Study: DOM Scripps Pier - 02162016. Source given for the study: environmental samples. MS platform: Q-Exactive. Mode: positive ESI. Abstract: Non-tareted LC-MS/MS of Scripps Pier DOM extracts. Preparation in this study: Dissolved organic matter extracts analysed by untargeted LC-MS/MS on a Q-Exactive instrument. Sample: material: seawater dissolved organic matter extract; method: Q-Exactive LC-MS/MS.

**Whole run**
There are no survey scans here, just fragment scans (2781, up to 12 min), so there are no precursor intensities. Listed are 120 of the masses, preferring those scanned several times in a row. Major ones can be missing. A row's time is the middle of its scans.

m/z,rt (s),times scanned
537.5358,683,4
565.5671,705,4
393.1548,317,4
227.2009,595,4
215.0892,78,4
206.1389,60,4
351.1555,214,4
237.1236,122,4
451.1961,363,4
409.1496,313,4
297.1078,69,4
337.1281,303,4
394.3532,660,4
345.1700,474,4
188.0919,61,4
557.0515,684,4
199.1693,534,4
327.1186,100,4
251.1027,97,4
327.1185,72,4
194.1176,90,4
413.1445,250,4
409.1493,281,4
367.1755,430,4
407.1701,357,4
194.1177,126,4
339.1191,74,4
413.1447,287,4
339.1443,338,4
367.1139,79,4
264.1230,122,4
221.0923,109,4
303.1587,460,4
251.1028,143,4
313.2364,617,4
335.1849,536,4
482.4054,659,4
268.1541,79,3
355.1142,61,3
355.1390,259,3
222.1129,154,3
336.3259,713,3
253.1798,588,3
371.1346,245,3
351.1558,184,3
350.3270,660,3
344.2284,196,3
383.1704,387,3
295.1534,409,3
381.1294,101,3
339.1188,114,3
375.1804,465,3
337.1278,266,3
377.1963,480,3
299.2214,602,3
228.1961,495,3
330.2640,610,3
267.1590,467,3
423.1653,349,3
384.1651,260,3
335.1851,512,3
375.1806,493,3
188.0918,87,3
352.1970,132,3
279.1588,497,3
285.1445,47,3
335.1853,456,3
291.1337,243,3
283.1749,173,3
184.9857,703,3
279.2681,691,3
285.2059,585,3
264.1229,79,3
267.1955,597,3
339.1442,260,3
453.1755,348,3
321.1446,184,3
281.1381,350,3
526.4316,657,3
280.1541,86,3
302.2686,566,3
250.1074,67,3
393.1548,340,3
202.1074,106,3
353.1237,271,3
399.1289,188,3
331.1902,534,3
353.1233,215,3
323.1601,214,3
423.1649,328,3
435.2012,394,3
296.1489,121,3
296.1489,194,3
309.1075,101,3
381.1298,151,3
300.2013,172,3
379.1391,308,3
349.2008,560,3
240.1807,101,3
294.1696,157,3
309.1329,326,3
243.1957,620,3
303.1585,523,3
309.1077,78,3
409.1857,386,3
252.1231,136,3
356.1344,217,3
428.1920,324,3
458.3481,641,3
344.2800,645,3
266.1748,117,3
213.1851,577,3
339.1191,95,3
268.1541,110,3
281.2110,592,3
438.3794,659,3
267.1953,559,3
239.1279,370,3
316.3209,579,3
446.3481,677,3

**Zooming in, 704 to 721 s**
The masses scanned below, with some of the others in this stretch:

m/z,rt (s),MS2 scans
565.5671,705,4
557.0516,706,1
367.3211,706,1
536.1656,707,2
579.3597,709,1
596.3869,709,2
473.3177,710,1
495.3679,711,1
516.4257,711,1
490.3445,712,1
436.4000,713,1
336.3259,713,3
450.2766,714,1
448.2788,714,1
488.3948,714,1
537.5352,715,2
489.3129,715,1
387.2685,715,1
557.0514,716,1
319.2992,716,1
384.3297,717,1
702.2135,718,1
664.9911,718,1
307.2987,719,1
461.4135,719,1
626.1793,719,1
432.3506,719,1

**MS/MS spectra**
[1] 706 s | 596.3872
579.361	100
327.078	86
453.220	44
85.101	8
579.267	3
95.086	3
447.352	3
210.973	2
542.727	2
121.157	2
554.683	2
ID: Likely formula C36H51O4P ([M+NH4]+, ion C36H55NO4P+). Class: Organic phosphoric acids and derivatives.

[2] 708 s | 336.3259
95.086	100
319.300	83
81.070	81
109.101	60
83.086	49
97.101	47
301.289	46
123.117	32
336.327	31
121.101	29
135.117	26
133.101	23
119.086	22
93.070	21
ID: Likely formula C22H41NO ([M+H]+, ion C22H42NO+).

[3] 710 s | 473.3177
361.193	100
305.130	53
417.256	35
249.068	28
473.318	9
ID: Likely formula C29H45O3P ([M+H]+, ion C29H46O3P+).
Candidates for C29H45O3P [M+H]+, with the chance of each:
0.25 CC(C)(C)c1ccc(OP(C)(=O)Oc2ccc(C(C)(C)C)cc2C(C)(C)C)c(C(C)(C)C)c1
0.14 bis(2,4-ditert-butylphenyl) methyl phosphite, COP(Oc1ccc(C(C)(C)C)cc1C(C)(C)C)Oc1ccc(C(C)(C)C)cc1C(C)(C)C
0.11 Cc1cc(C(C)(C)C)c(OP(O)Oc2ccc(C(C)(C)C)cc2C(C)(C)C)c(C(C)(C)C)c1
0.50 none of these

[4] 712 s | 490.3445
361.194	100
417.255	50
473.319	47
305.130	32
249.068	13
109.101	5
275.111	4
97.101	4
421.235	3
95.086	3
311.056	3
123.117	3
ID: Elutes with scan 3, and the two masses fit one molecule, C29H45O3P, as [M+H]+ there and [M+NH4]+ here. The ion is then C29H49NO3P+.

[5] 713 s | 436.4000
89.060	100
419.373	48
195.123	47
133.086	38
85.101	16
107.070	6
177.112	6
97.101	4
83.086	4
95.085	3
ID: Likely 2-[2-[2-(2-hexadecoxyethoxy)ethoxy]ethoxy]ethanol, CCCCCCCCCCCCCCCCOCCOCCOCCOCCO or a close isomer (C24H50O5, [M+NH4]+).

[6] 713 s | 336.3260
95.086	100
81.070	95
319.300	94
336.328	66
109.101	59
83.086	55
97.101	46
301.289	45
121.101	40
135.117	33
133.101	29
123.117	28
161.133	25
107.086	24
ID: Ion formula C22H42NO+; adduct and structure open.

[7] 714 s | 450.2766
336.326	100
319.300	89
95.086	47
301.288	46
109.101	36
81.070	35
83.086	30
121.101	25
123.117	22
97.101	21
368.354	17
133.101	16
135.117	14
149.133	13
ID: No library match. Formula: undetermined. By mass alone: 121.101 C9H13+, 109.101 C8H13+, 95.086 C7H11+, 83.086 C6H11+, 81.070 C6H9+.

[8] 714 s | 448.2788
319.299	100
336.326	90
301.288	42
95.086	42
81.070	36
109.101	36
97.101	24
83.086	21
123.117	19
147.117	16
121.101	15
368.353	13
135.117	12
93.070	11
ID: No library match. Formula: undetermined. By mass alone: 109.101 C8H13+, 97.101 C7H13+, 95.086 C7H11+, 83.086 C6H11+, 81.070 C6H9+.

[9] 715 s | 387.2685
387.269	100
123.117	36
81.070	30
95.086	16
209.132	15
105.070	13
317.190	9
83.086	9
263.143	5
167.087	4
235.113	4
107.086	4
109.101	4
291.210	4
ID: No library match. Ranked ion formulas (unconfirmed): C28H35O+, score 0.88. By mass alone: 123.117 C9H15+, 105.070 C8H9+, 95.086 C7H11+, 83.086 C6H11+, 81.070 C6H9+.

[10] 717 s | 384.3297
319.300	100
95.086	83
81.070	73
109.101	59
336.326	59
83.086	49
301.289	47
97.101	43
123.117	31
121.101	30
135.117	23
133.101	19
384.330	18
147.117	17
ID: Likely formula C23H45NOS ([M+H]+, ion C23H46NOS+).

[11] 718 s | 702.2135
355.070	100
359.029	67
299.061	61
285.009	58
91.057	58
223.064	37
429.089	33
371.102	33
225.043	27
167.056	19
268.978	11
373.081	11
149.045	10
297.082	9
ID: Likely siloxane background ion.

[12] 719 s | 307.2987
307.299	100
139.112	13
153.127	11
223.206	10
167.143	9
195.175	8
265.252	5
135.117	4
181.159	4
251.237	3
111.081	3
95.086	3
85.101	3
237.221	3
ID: Ion formula probably C21H39O+.

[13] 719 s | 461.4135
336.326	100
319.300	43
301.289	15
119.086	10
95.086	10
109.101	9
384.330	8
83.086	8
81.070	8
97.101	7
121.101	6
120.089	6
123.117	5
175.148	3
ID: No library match. Formula: undetermined. By mass alone: 119.086 C9H11+, 109.101 C8H13+, 95.086 C7H11+, 83.086 C6H11+, 81.070 C6H9+.

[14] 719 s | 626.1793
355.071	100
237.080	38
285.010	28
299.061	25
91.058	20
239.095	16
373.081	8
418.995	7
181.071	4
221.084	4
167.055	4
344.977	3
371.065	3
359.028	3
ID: Likely siloxane background ion.

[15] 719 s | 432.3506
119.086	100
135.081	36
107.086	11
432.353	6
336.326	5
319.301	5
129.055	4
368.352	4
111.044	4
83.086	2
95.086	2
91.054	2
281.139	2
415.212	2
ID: Ion formula probably C24H50NO3S+. This scan alone may not settle the call.

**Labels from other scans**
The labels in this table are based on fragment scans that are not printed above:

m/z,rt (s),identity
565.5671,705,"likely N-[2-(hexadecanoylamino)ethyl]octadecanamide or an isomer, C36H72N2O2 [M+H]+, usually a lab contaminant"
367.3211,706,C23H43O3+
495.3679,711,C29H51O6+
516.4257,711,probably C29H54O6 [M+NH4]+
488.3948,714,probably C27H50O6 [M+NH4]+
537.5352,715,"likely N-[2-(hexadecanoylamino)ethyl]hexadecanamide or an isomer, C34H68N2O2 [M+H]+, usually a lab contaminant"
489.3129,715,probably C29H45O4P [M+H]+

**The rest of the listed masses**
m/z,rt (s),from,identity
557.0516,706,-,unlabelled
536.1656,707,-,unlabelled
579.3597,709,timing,probably [M+H]+ of the molecule that gives 596.3869 (C36H51O4P)
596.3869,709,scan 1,probably C36H51O4P [M+NH4]+
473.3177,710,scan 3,probably C29H45O3P [M+H]+
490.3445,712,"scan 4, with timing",probably [M+NH4]+ of the molecule that gives 473.3177 (C29H45O3P)
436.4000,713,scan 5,"likely 2-[2-[2-(2-hexadecoxyethoxy)ethoxy]ethoxy]ethanol or an isomer, C24H50O5 [M+NH4]+, usually a lab contaminant"
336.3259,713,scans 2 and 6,probably C22H41NO [M+H]+
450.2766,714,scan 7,unlabelled
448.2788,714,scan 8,unlabelled
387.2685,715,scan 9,unlabelled
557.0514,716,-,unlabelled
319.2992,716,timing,probably [M+H-NH3]+ of the molecule that gives 336.3259 (C22H41NO)
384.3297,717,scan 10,probably C23H45NOS [M+H]+
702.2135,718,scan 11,probably a siloxane background ion
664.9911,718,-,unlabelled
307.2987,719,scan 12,tentatively C21H39O+
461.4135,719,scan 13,unlabelled
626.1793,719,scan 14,probably a siloxane background ion
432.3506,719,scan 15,tentatively C24H50NO3S+

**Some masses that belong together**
- At 709 s, 2 masses probably come from one molecule, C36H51O4P: 596.3869 [M+NH4]+ and 579.3597 [M+H]+.
- At 710 s, 2 masses probably come from one molecule, C29H45O3P: 473.3177 [M+H]+ and 490.3445 [M+NH4]+.
- At 713 s, 2 masses probably come from one molecule, C22H41NO: 336.3259 [M+H]+ and 319.2992 [M+H-NH3]+.